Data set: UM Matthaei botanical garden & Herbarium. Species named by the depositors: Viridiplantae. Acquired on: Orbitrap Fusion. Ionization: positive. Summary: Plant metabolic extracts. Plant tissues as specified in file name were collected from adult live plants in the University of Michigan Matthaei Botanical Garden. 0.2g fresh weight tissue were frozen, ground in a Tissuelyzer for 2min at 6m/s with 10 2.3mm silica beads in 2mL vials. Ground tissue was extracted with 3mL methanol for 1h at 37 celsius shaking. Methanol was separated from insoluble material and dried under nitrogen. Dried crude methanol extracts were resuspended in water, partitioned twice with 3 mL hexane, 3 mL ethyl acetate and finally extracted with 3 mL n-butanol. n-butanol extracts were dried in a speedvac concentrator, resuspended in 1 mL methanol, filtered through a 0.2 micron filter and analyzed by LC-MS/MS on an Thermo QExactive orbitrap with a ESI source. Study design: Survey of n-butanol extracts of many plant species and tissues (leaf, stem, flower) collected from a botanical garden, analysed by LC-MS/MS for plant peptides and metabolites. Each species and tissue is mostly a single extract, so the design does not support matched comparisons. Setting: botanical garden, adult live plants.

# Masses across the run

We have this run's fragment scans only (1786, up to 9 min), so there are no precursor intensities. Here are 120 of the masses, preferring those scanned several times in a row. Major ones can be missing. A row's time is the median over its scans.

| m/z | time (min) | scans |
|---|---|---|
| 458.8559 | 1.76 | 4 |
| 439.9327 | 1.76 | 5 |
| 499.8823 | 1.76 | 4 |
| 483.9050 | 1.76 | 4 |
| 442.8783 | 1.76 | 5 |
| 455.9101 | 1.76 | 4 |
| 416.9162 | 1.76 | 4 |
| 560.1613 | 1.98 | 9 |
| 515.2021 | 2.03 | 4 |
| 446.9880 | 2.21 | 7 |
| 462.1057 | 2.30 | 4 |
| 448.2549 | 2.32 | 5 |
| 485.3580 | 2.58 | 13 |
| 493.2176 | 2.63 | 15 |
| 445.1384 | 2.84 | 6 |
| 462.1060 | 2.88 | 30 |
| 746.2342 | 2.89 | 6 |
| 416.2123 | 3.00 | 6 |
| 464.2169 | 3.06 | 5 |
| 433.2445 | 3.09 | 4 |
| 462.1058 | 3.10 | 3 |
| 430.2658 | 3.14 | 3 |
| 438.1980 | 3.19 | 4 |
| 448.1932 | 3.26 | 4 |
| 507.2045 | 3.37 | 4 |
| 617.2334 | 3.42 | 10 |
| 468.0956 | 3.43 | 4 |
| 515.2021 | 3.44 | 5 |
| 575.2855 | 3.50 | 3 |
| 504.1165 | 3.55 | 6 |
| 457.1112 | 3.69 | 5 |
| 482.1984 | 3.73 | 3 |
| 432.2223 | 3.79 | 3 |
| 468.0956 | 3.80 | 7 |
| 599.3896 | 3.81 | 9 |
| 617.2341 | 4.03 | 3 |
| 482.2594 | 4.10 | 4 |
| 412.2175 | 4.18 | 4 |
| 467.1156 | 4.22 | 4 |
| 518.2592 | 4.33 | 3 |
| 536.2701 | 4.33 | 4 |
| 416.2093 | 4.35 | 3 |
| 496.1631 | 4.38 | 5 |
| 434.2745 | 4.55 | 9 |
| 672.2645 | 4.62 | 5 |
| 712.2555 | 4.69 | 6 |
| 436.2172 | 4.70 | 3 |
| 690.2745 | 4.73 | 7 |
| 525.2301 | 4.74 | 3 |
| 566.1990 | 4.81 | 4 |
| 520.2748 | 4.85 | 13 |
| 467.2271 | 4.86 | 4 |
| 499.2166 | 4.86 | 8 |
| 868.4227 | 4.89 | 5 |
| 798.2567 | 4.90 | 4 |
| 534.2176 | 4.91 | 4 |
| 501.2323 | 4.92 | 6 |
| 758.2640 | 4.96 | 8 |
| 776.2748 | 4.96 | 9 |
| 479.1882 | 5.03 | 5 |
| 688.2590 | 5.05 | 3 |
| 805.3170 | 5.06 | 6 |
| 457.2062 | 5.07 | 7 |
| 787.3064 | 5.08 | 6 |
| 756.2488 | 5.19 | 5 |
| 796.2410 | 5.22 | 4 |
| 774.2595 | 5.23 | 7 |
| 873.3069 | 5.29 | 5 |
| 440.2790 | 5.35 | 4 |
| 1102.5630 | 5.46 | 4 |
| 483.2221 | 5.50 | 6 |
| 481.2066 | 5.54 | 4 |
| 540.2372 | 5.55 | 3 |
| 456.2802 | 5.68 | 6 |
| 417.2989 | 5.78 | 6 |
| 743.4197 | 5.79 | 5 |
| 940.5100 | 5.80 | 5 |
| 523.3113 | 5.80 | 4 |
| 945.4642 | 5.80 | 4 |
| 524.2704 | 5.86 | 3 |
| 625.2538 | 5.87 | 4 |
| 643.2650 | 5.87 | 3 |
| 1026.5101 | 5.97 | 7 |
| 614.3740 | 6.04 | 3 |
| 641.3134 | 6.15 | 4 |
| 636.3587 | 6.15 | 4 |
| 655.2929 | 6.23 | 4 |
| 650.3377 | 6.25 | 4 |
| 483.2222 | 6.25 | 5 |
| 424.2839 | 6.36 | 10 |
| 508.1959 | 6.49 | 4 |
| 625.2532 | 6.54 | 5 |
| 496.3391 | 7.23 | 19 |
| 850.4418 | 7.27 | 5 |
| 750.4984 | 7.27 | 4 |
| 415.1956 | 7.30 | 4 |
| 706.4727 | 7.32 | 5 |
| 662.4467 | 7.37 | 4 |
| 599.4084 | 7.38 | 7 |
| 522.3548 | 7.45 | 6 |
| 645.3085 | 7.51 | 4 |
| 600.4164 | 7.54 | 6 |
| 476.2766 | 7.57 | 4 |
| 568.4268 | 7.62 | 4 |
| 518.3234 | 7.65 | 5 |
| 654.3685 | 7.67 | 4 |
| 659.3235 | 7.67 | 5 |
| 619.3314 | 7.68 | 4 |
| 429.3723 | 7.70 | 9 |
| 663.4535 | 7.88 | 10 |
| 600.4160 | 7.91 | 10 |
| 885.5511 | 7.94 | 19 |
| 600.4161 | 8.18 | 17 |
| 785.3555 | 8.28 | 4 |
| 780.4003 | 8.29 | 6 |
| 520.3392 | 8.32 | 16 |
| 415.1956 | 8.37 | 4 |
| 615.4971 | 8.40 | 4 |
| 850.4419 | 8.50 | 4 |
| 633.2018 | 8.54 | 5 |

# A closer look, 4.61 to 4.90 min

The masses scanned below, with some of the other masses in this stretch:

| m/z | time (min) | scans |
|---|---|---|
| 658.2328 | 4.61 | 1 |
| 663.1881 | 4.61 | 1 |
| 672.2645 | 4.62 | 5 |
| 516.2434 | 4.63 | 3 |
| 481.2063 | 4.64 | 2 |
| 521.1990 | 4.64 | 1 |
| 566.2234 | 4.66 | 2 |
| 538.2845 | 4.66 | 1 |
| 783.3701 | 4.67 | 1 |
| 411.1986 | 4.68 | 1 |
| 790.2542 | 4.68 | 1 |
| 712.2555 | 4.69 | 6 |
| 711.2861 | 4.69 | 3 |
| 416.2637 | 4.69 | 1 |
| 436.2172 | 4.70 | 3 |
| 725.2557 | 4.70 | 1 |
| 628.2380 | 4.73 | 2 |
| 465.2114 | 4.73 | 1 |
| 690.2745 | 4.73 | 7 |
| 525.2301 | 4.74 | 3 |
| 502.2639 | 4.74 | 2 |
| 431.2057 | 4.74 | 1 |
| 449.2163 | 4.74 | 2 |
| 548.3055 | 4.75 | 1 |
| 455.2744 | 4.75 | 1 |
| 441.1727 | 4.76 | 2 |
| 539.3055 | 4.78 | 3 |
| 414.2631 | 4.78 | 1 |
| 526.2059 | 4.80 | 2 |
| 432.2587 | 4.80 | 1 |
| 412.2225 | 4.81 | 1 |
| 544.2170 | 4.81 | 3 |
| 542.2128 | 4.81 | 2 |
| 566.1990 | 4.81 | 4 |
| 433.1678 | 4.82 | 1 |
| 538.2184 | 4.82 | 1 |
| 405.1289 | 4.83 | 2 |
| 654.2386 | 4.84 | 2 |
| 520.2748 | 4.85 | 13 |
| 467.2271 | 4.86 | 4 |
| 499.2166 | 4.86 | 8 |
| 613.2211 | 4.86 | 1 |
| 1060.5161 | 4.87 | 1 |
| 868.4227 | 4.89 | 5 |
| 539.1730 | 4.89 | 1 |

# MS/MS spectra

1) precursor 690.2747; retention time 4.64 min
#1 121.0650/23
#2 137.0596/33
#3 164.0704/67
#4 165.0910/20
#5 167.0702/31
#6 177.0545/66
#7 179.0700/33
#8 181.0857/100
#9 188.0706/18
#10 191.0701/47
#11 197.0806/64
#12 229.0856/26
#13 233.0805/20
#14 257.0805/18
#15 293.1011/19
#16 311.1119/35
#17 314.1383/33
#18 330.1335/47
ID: Likely formula C34H43NO14 ([M+H]+, ion C34H44NO14+). (p = 0.85).
Peak assignments: 121.0650 C8H9O+; 137.0596 C8H9O2+; 164.0704 C9H10NO2+; 165.0910 C10H13O2+; 167.0702 C9H11O3+; 177.0545 C10H9O3+; 179.0700 C10H11O3+; 181.0857 C10H13O3+; 188.0706 C11H10NO2+; 191.0701 C11H11O3+; 197.0806 C10H13O4+; 229.0856 C14H13O3+; 233.0805 C13H13O4+; 257.0805 C15H13O4+; 293.1011 C15H17O6+; 311.1119 C15H19O7+; 314.1383 C18H20NO4+; 330.1335 C18H20NO5+

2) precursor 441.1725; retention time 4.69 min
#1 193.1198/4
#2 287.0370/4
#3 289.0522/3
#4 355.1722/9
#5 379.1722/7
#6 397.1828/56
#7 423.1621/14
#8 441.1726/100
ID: Likely formula C19H30O10 ([M+Na]+, ion C19H30NaO10+). (p = 0.99).
Possible structures for C19H30O10 [M+Na]+ (probability): CC(C)C1=CC(OC2OC(COC(=O)CC(=O)O)C(O)C(O)C2O)C(C)(O)CC1, p=0.12; C=CC(C)(O)CCC=C(C)COC1OC(COC(=O)CC(=O)O)C(O)C(O)C1O (in silico), p=0.08; something else, p=0.80
Peak assignments: 193.1198 C10H18NaO2+; 287.0370 C9H12NaO9+; 289.0522 C9H14NaO9+; 355.1722 C16H28NaO7+; 379.1722 C18H28NaO7+; 397.1828 C18H30NaO8+; 423.1621 C19H28NaO9+; 441.1726 C19H30NaO10+ precursor

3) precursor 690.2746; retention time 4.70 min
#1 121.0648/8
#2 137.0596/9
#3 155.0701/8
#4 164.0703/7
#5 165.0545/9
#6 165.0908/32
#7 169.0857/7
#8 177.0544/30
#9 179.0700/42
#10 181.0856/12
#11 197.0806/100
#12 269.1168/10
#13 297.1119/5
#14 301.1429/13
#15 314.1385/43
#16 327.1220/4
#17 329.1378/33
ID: Best ion formula, uncertain: C34H44NO14+. (p = 0.59).
Peak assignments: 121.0648 C8H9O+; 137.0596 C8H9O2+; 155.0701 C8H11O3+; 164.0703 C9H10NO2+; 165.0545 C9H9O3+; 165.0908 C10H13O2+; 169.0857 C9H13O3+; 177.0544 C10H9O3+; 179.0700 C10H11O3+; 181.0856 C10H13O3+; 197.0806 C10H13O4+; 269.1168 C17H17O3+; 297.1119 C18H17O4+; 301.1429 C18H21O4+; 314.1385 C18H20NO4+; 327.1220 C19H19O5+; 329.1378 C19H21O5+

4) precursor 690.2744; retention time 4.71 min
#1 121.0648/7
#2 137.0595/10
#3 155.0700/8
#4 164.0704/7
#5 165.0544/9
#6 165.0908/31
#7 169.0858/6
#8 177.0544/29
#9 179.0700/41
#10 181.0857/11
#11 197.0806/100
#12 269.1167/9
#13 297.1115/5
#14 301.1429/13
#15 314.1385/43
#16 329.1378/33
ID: Best ion formula, uncertain: C34H44NO14+. (p = 0.59).
Peak assignments: 121.0648 C8H9O+; 137.0595 C8H9O2+; 155.0700 C8H11O3+; 164.0704 C9H10NO2+; 165.0544 C9H9O3+; 165.0908 C10H13O2+; 169.0858 C9H13O3+; 177.0544 C10H9O3+; 179.0700 C10H11O3+; 181.0857 C10H13O3+; 197.0806 C10H13O4+; 269.1167 C17H17O3+; 297.1115 C18H17O4+; 301.1429 C18H21O4+; 314.1385 C18H20NO4+; 329.1378 C19H21O5+

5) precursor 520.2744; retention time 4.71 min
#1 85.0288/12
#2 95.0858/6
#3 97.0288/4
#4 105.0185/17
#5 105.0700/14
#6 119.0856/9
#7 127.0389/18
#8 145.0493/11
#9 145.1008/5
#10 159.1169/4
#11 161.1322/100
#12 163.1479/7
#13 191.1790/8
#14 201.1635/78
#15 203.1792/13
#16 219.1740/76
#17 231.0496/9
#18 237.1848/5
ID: Ion formula C24H42NO11+; adduct and structure open. (p = 1.00).
Peak assignments: 85.0288 C4H5O2+; 95.0858 C7H11+; 97.0288 C5H5O2+; 105.0185 C3H5O4+; 105.0700 C8H9+; 119.0856 C9H11+; 127.0389 C6H7O3+; 145.0493 C6H9O4+; 145.1008 C11H13+; 159.1169 C12H15+; 161.1322 C12H17+; 163.1479 C12H19+; 191.1790 C14H23+; 201.1635 C15H21+; 203.1792 C15H23+; 219.1740 C15H23O+; 231.0496 C9H11O7+; 237.1848 C15H25O2+

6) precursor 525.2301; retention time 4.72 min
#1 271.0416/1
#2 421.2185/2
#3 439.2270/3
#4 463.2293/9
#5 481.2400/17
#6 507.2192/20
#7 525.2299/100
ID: Likely formula C24H38O11 ([M+Na]+, ion C24H38NaO11+). (p = 0.95).
Peak assignments: 271.0416 C9H12NaO8+; 421.2185 C21H34NaO7+; 463.2293 C23H36NaO8+; 481.2400 C23H38NaO9+; 507.2192 C24H36NaO10+; 525.2299 C24H38NaO11+ precursor

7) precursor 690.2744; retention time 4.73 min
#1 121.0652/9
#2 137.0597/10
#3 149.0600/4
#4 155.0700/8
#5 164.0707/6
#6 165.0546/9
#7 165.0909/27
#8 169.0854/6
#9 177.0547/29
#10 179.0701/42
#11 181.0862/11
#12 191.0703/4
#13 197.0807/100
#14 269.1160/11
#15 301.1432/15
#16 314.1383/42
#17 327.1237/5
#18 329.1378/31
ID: Best ion formula, uncertain: C34H44NO14+. (p = 0.59).
Peak assignments: 121.0652 C8H9O+; 137.0597 C8H9O2+; 149.0600 C9H9O2+; 155.0700 C8H11O3+; 164.0707 C9H10NO2+; 165.0546 C9H9O3+; 165.0909 C10H13O2+; 169.0854 C9H13O3+; 177.0547 C10H9O3+; 179.0701 C10H11O3+; 181.0862 C10H13O3+; 191.0703 C11H11O3+; 197.0807 C10H13O4+; 301.1432 C18H21O4+; 314.1383 C18H20NO4+; 327.1237 C19H19O5+; 329.1378 C19H21O5+

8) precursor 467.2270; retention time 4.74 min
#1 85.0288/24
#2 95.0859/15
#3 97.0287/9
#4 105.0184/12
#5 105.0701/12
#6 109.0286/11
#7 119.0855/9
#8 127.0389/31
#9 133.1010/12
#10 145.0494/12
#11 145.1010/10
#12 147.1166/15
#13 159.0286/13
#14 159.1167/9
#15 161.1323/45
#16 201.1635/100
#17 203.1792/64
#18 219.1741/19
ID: Ion formula C24H35O9+; adduct and structure open. (p = 0.93).
Peak assignments: 85.0288 C4H5O2+; 95.0859 C7H11+; 97.0287 C5H5O2+; 105.0184 C3H5O4+; 105.0701 C8H9+; 109.0286 C6H5O2+; 119.0855 C9H11+; 127.0389 C6H7O3+; 133.1010 C10H13+; 145.0494 C6H9O4+; 145.1010 C11H13+; 147.1166 C11H15+; 159.0286 C6H7O5+; 159.1167 C12H15+; 161.1323 C12H17+; 201.1635 C15H21+; 203.1792 C15H23+; 219.1741 C15H23O+

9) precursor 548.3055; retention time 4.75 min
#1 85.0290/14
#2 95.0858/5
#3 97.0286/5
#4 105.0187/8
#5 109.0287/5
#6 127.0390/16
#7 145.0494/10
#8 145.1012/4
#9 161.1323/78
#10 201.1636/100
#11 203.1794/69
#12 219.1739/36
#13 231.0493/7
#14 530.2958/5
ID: Likely formula C26H42O11 ([M+NH4]+, ion C26H46NO11+). (p = 0.97).
Peak assignments: 85.0290 C4H5O2+; 95.0858 C7H11+; 97.0286 C5H5O2+; 105.0187 C3H5O4+; 109.0287 C6H5O2+; 127.0390 C6H7O3+; 145.0494 C6H9O4+; 145.1012 C11H13+; 161.1323 C12H17+; 201.1636 C15H21+; 203.1794 C15H23+; 219.1739 C15H23O+; 231.0493 C9H11O7+; 530.2958 C26H44NO10+

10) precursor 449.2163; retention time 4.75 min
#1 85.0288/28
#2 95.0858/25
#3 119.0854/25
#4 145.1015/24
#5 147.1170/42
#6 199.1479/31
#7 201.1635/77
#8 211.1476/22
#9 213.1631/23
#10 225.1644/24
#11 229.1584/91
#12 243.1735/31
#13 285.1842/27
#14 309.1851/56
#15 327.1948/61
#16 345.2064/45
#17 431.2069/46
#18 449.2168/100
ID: Best ion formula, uncertain: C24H33O8+. (p = 0.78).
Peak assignments: 85.0288 C4H5O2+; 95.0858 C7H11+; 119.0854 C9H11+; 145.1015 C11H13+; 147.1170 C11H15+; 199.1479 C15H19+; 201.1635 C15H21+; 211.1476 C16H19+; 213.1631 C16H21+; 225.1644 C17H21+; 229.1584 C16H21O+; 243.1735 C17H23O+; 285.1842 C19H25O2+; 309.1851 C21H25O2+; 327.1948 C21H27O3+; 345.2064 C21H29O4+; 431.2069 C24H31O7+; 449.2168 C24H33O8+ precursor

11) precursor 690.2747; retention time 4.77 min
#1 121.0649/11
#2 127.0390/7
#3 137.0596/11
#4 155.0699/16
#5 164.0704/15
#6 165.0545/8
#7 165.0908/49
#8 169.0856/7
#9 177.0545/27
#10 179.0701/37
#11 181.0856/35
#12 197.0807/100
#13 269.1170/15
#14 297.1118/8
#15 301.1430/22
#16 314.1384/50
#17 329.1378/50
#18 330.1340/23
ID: Best ion formula, uncertain: C34H44NO14+. (p = 0.59).
Peak assignments: 121.0649 C8H9O+; 127.0390 C6H7O3+; 137.0596 C8H9O2+; 155.0699 C8H11O3+; 164.0704 C9H10NO2+; 165.0545 C9H9O3+; 165.0908 C10H13O2+; 169.0856 C9H13O3+; 177.0545 C10H9O3+; 179.0701 C10H11O3+; 181.0856 C10H13O3+; 197.0807 C10H13O4+; 269.1170 C17H17O3+; 297.1118 C18H17O4+; 301.1430 C18H21O4+; 314.1384 C18H20NO4+; 329.1378 C19H21O5+; 330.1340 C18H20NO5+

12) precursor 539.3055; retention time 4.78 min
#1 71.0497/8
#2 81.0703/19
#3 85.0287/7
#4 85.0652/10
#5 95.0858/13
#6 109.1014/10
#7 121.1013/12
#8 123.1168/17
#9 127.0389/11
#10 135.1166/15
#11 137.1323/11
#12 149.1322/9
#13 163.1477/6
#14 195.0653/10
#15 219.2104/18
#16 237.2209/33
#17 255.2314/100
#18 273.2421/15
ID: Likely formula C25H46O12 ([M+H]+, ion C25H47O12+). (p = 0.97).
Peak assignments: 71.0497 C4H7O+; 81.0703 C6H9+; 85.0287 C4H5O2+; 85.0652 C5H9O+; 95.0858 C7H11+; 109.1014 C8H13+; 121.1013 C9H13+; 123.1168 C9H15+; 127.0389 C6H7O3+; 135.1166 C10H15+; 137.1323 C10H17+; 149.1322 C11H17+; 163.1477 C12H19+; 195.0653 C10H11O4+; 219.2104 C16H27+; 237.2209 C16H29O+; 255.2314 C16H31O2+; 273.2421 C16H33O3+

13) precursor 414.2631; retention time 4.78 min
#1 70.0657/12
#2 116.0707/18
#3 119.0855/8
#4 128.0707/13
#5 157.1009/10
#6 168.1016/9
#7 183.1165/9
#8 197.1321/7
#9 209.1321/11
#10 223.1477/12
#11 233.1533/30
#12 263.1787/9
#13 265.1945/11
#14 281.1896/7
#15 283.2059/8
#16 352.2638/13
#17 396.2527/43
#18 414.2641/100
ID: Ion formula C25H36NO4+; adduct and structure open. (p = 0.97).
Peak assignments: 70.0657 C4H8N+; 116.0707 C5H10NO2+; 119.0855 C9H11+; 128.0707 C6H10NO2+; 157.1009 C12H13+; 168.1016 C9H14NO2+; 183.1165 C14H15+; 197.1321 C15H17+; 209.1321 C16H17+; 223.1477 C17H19+; 233.1533 C15H21O2+; 263.1787 C20H23+; 265.1945 C20H25+; 281.1896 C20H25O+; 283.2059 C20H27O+; 352.2638 C24H34NO+; 396.2527 C25H34NO3+; 414.2641 C25H36NO4+ precursor

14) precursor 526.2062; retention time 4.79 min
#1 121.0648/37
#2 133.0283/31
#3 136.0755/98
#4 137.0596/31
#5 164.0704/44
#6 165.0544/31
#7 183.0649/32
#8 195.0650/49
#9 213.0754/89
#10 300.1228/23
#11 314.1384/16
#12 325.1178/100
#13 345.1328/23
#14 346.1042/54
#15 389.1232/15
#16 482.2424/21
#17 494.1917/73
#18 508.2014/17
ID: Likely formula C28H31NO9 ([M+H]+, ion C28H32NO9+). (p = 0.77).
Peak assignments: 121.0648 C8H9O+; 133.0283 C8H5O2+; 136.0755 C8H10NO+; 137.0596 C8H9O2+; 164.0704 C9H10NO2+; 165.0544 C9H9O3+; 183.0649 C9H11O4+; 195.0650 C10H11O4+; 213.0754 C10H13O5+; 300.1228 C17H18NO4+; 314.1384 C18H20NO4+; 345.1328 C19H21O6+; 346.1042 C18H18O7+•; 389.1232 C20H21O8+

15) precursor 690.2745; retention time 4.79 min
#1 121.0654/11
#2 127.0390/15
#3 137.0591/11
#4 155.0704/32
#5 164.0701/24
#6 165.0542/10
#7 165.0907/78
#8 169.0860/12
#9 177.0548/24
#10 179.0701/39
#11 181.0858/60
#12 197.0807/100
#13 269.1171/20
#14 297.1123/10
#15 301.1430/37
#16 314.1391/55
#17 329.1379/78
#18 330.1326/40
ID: Best ion formula, uncertain: C34H44NO14+. (p = 0.59).
Peak assignments: 121.0654 C8H9O+; 127.0390 C6H7O3+; 137.0591 C8H9O2+; 155.0704 C8H11O3+; 164.0701 C9H10NO2+; 165.0542 C9H9O3+; 165.0907 C10H13O2+; 169.0860 C9H13O3+; 177.0548 C10H9O3+; 179.0701 C10H11O3+; 181.0858 C10H13O3+; 197.0807 C10H13O4+; 269.1171 C17H17O3+; 297.1123 C18H17O4+; 301.1430 C18H21O4+; 314.1391 C18H20NO4+; 329.1379 C19H21O5+; 330.1326 C18H20NO5+

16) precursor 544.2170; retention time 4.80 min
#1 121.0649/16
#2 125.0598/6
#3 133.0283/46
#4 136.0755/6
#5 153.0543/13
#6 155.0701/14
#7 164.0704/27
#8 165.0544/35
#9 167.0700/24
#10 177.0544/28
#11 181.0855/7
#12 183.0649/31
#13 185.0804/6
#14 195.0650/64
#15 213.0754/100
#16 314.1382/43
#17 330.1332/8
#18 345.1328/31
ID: Best ion formula, uncertain: C28H34NO10+. (p = 0.74).
Peak assignments: 121.0649 C8H9O+; 125.0598 C7H9O2+; 133.0283 C8H5O2+; 136.0755 C8H10NO+; 153.0543 C8H9O3+; 155.0701 C8H11O3+; 164.0704 C9H10NO2+; 165.0544 C9H9O3+; 167.0700 C9H11O3+; 177.0544 C10H9O3+; 181.0855 C10H13O3+; 183.0649 C9H11O4+; 185.0804 C9H13O4+; 195.0650 C10H11O4+; 213.0754 C10H13O5+; 314.1382 C18H20NO4+; 330.1332 C18H20NO5+; 345.1328 C19H21O6+

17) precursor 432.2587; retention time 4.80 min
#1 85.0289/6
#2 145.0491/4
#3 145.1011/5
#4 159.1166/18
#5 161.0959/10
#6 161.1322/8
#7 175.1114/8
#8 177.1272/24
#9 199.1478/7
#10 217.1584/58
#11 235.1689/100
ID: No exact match. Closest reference: a known compound, CC(=O)CCC1=C(C)C(OC2OC(CO)C(O)C(O)C2O)C(O)CC1(C)C ([M+NH4]+ 406.2435), shifted by +26.0157 (+C2H2). So [M+NH4]+ of C21H34O8. Most simply C2H2 more (two carbons and a double bond), position undetermined. The link is tentative.
Peak assignments: 85.0289 C4H5O2+; 145.0491 C6H9O4+; 145.1011 C11H13+; 159.1166 C12H15+; 161.0959 C11H13O+; 161.1322 C12H17+; 175.1114 C12H15O+; 177.1272 C12H17O+; 199.1478 C15H19+; 217.1584 C15H21O+; 235.1689 C15H23O2+

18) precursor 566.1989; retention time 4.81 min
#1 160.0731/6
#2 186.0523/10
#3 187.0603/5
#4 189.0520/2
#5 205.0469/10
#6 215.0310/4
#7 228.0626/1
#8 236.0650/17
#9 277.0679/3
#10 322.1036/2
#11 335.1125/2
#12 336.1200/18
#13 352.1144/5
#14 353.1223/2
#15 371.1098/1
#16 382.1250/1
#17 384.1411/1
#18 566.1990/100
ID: Likely formula C28H33NO10 ([M+Na]+, ion C28H33NNaO10+). (p = 0.87).
Peak assignments: 160.0731 C8H11NNaO+; 186.0523 C9H9NNaO2+; 187.0603 C8H11O5+; 189.0520 C9H10NaO3+; 205.0469 C9H10NaO4+; 215.0310 C10H8NaO4+; 228.0626 C11H11NNaO3+; 236.0650 C10H13NaO5+•; 277.0679 C12H14NaO6+; 335.1125 C17H19O7+; 336.1200 C18H19NNaO4+; 352.1144 C18H19NNaO5+; 353.1223 C17H21O8+; 371.1098 C18H20NaO7+; 382.1250 C19H21NNaO6+; 384.1411 C19H23NNaO6+; 566.1990 C28H33NNaO10+ precursor

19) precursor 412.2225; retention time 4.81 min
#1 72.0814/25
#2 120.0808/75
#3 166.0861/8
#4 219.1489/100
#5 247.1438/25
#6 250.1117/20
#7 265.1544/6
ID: Likely formula C23H29N3O4 ([M+H]+, ion C23H30N3O4+). (p = 0.97).
Possible structures for C23H29N3O4 [M+H]+ (probability): Val-Phe-Phe, CC(C)C(N)C(=O)NC(Cc1ccccc1)C(=O)NC(Cc1ccccc1)C(=O)O, p=0.22; Phe-Val-Phe, CC(C)C(NC(=O)C(N)Cc1ccccc1)C(=O)NC(Cc1ccccc1)C(=O)O, p=0.07; something else, p=0.71
Peak assignments: 72.0814 C4H10N+; 120.0808 C8H10N+; 166.0861 C9H12NO2+; 219.1489 C13H19N2O+; 247.1438 C14H19N2O2+; 265.1544 C14H21N2O3+

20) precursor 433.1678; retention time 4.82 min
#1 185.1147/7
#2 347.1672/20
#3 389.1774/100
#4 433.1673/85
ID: Likely formula C17H30O11 ([M+Na]+, ion C17H30NaO11+). (p = 0.97).
Peak assignments: 185.1147 C8H18NaO3+; 347.1672 C14H28NaO8+; 389.1774 C16H30NaO9+; 433.1673 C17H30NaO11+ precursor

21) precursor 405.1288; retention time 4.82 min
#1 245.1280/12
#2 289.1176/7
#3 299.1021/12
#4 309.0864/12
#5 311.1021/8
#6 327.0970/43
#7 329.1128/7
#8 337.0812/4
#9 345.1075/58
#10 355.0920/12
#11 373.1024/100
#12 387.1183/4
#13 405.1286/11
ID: Likely formula C19H20N2O8 ([M+H]+, ion C19H21N2O8+). (p = 0.86).
Peak assignments: 245.1280 C14H17N2O2+; 289.1176 C15H17N2O4+; 299.1021 C16H15N2O4+; 309.0864 C17H13N2O4+; 311.1021 C17H15N2O4+; 327.0970 C17H15N2O5+; 329.1128 C17H17N2O5+; 337.0812 C18H13N2O5+; 345.1075 C17H17N2O6+; 355.0920 C18H15N2O6+; 373.1024 C18H17N2O7+; 387.1183 C19H19N2O7+; 405.1286 C19H21N2O8+ precursor

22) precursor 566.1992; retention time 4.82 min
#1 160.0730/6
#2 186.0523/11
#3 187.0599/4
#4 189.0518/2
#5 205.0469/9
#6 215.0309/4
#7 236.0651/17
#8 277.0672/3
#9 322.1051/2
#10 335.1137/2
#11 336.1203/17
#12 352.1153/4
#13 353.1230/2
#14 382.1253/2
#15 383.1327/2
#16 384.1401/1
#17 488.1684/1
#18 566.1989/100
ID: Likely formula C28H33NO10 ([M+Na]+, ion C28H33NNaO10+). (p = 0.87).
Peak assignments: 160.0730 C8H11NNaO+; 186.0523 C9H9NNaO2+; 187.0599 C8H11O5+; 189.0518 C9H10NaO3+; 205.0469 C9H10NaO4+; 215.0309 C10H8NaO4+; 236.0651 C10H13NaO5+•; 322.1051 C17H17NNaO4+; 335.1137 C18H18NNaO4+•; 336.1203 C18H19NNaO4+; 352.1153 C18H19NNaO5+; 353.1230 C17H21O8+; 382.1253 C19H21NNaO6+; 383.1327 C18H23O9+; 488.1684 C26H27NNaO7+; 566.1989 C28H33NNaO10+ precursor

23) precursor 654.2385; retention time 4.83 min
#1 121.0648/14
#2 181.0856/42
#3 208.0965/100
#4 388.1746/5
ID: Likely formula C30H39NO15 ([M+H]+, ion C30H40NO15+). (p = 0.76).
Possible structures for C30H39NO15 [M+H]+ (probability): C=CC1C(OC2OC(COC(=O)CC(=O)O)C(O)C(O)C2O)OC=C(C(=O)OC)C1CC1NCCc2cc(OC)c(OC)c(O)c21 (in silico), p=0.11; C=CC1C(OC2OC(COC(=O)CC(=O)O)C(O)C(O)C2O)OC=C(C(=O)OC)C1CC1NCCc2c1cc(OC)c(OC)c2O (in silico), p=0.08; something else, p=0.81
Peak assignments: 121.0648 C8H9O+; 181.0856 C10H13O3+; 208.0965 C11H14NO3+; 388.1746 C21H26NO6+

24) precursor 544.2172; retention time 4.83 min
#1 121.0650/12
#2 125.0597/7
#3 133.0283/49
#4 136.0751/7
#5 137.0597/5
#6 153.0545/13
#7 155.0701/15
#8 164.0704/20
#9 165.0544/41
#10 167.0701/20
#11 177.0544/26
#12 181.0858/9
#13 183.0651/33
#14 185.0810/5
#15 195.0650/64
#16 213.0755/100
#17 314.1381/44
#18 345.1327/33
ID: Elutes with scan 18, and together they fit one molecule, C28H33NO10, as [M+Na]+ there and [M+H]+ here. So this ion is probably C28H34NO10+.
Peak assignments: 121.0650 C8H9O+; 125.0597 C7H9O2+; 133.0283 C8H5O2+; 136.0751 C8H10NO+; 137.0597 C8H9O2+; 153.0545 C8H9O3+; 155.0701 C8H11O3+; 164.0704 C9H10NO2+; 165.0544 C9H9O3+; 167.0701 C9H11O3+; 177.0544 C10H9O3+; 181.0858 C10H13O3+; 183.0651 C9H11O4+; 185.0810 C9H13O4+; 195.0650 C10H11O4+; 213.0755 C10H13O5+; 314.1381 C18H20NO4+; 345.1327 C19H21O6+

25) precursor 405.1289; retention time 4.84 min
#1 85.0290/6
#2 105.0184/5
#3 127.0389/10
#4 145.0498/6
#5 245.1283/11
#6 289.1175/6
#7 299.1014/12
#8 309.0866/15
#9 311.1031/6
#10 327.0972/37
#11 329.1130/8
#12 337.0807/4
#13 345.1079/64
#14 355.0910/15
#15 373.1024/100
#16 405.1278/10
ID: Likely formula C19H20N2O8 ([M+H]+, ion C19H21N2O8+). (p = 0.85).
Peak assignments: 85.0290 C4H5O2+; 105.0184 C3H5O4+; 127.0389 C6H7O3+; 145.0498 C6H9O4+; 245.1283 C14H17N2O2+; 289.1175 C15H17N2O4+; 309.0866 C17H13N2O4+; 311.1031 C17H15N2O4+; 327.0972 C17H15N2O5+; 329.1130 C17H17N2O5+; 337.0807 C18H13N2O5+; 345.1079 C17H17N2O6+; 373.1024 C18H17N2O7+; 405.1278 C19H21N2O8+ precursor

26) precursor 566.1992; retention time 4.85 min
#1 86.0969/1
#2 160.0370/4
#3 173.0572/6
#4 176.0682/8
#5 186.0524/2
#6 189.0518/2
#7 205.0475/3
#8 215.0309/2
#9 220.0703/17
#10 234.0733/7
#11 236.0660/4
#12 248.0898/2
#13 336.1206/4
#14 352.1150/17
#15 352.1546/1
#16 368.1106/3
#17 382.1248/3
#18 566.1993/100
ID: Likely formula C28H33NO10 ([M+Na]+, ion C28H33NNaO10+). This scan alone may not settle the call. (p = 0.81).
Peak assignments: 86.0969 C5H12N+; 160.0370 C7H7NNaO2+; 173.0572 C9H10NaO2+; 176.0682 C8H11NNaO2+; 186.0524 C9H9NNaO2+; 189.0518 C9H10NaO3+; 205.0475 C9H10NaO4+; 215.0309 C10H8NaO4+; 220.0703 C10H13NaO4+•; 234.0733 C10H13NNaO4+; 236.0660 C10H13NaO5+•; 248.0898 C11H15NNaO4+; 336.1206 C18H19NNaO4+; 352.1150 C18H19NNaO5+; 352.1546 C21H22NO4+; 368.1106 C18H19NNaO6+; 382.1248 C19H21NNaO6+; 566.1993 C28H33NNaO10+ precursor

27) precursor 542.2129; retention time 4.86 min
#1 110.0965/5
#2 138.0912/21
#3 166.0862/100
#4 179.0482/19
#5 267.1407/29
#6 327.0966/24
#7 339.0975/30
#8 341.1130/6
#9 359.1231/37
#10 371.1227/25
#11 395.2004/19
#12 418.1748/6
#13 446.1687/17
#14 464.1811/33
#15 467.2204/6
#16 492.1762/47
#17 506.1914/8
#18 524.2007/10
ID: Likely formula C27H31N3O9 ([M+H]+, ion C27H32N3O9+). (p = 0.96).
Peak assignments: 110.0965 C7H12N+; 138.0912 C8H12NO+; 166.0862 C9H12NO2+; 179.0482 C13H7O+; 327.0966 C17H15N2O5+; 339.0975 C18H15N2O5+; 341.1130 C18H17N2O5+; 359.1231 C18H19N2O6+; 371.1227 C19H19N2O6+; 395.2004 C26H25N3O+•; 418.1748 C24H24N3O4+; 446.1687 C22H26N2O8+•; 464.1811 C25H26N3O6+; 492.1762 C26H26N3O7+; 506.1914 C27H28N3O7+

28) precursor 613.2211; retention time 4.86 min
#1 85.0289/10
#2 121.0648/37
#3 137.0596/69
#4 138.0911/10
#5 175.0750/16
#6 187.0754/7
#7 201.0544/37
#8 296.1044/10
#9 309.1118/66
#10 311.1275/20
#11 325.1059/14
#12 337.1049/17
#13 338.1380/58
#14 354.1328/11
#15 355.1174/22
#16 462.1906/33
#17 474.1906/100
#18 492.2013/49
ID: Likely formula C31H36N2O9S ([M+H]+, ion C31H37N2O9S+). (p = 0.95).
Peak assignments: 85.0289 C4H5O2+; 121.0648 C8H9O+; 137.0596 C8H9O2+; 138.0911 C8H12NO+; 175.0750 C11H11O2+; 187.0754 C12H11O2+; 325.1059 C11H21N2O7S+; 337.1049 C24H17S+; 338.1380 C20H20NO4+; 354.1328 C20H20NO5+; 462.1906 C27H28NO6+; 474.1906 C28H28NO6+; 492.2013 C28H30NO7+

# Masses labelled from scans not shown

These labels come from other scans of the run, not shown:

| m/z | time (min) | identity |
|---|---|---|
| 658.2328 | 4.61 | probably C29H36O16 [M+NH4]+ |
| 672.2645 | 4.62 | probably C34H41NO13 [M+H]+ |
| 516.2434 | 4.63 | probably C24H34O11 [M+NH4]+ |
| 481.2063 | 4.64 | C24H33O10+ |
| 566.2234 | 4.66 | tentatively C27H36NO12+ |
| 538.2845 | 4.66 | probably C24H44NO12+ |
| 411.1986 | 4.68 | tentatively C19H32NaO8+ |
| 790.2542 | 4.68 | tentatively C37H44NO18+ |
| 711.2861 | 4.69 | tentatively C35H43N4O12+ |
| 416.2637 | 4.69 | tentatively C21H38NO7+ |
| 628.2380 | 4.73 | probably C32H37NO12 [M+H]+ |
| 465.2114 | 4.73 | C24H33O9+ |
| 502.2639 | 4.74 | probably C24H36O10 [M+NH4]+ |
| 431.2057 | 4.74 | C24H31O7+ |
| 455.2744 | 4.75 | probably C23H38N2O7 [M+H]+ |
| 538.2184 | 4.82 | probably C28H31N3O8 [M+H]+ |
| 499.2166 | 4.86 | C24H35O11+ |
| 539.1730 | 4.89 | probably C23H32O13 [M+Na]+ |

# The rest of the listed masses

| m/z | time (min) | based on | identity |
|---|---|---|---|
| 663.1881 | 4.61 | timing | probably [M+Na]+ of the molecule that gives 658.2328 (C29H36O16) |
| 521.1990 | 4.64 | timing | probably [M+Na]+ of the molecule that gives 516.2434 (C24H34O11) |
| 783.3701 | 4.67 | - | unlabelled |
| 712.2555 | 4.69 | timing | probably [M+Na]+ of the molecule that gives 690.2745 (C34H43NO14) |
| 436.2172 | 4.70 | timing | probably [M+NH4]+ of the molecule that gives 441.1727 (C19H30O10) |
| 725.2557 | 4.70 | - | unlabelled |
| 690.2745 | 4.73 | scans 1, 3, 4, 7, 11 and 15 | probably C34H43NO14 [M+H]+ |
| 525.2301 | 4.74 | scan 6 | probably C24H38O11 [M+Na]+ |
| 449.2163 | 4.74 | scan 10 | tentatively C24H33O8+ |
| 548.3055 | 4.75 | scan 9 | probably C26H42O11 [M+NH4]+ |
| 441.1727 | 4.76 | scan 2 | probably C19H30O10 [M+Na]+ |
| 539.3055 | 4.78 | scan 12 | probably C25H46O12 [M+H]+ |
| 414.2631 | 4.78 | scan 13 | C25H36NO4+ |
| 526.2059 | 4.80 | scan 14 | probably C28H31NO9 [M+H]+ |
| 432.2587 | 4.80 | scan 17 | probably C21H34O8 [M+NH4]+ |
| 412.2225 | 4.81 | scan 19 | probably C23H29N3O4 [M+H]+ |
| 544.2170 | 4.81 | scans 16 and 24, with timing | probably [M+H]+ of the molecule that gives 566.1990 (C28H33NO10) |
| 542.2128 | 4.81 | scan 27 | probably C27H31N3O9 [M+H]+ |
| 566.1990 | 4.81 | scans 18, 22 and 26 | probably C28H33NO10 [M+Na]+ |
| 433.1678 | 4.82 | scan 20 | probably C17H30O11 [M+Na]+ |
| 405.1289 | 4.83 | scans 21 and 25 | probably C19H20N2O8 [M+H]+ |
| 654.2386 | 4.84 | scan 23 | probably C30H39NO15 [M+H]+ |
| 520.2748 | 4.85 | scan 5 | C24H42NO11+ |
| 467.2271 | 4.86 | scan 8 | C24H35O9+ |
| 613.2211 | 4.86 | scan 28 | probably C31H36N2O9S [M+H]+ |
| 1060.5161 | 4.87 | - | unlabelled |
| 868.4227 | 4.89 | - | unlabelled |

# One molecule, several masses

- At 4.61 min, 2 masses probably come from one molecule, C29H36O16: 658.2328 [M+NH4]+ and 663.1881 [M+Na]+.
- At 4.63 min, 2 masses probably come from one molecule, C24H34O11: 516.2434 [M+NH4]+ and 521.1990 [M+Na]+.
- At 4.73 min, 2 masses probably come from one molecule, C34H43NO14: 690.2745 [M+H]+ and 712.2555 [M+Na]+.
- At 4.76 min, 2 masses probably come from one molecule, C19H30O10: 441.1727 [M+Na]+ and 436.2172 [M+NH4]+.
- At 4.81 min, 2 masses probably come from one molecule, C28H33NO10: 566.1990 [M+Na]+ and 544.2170 [M+H]+.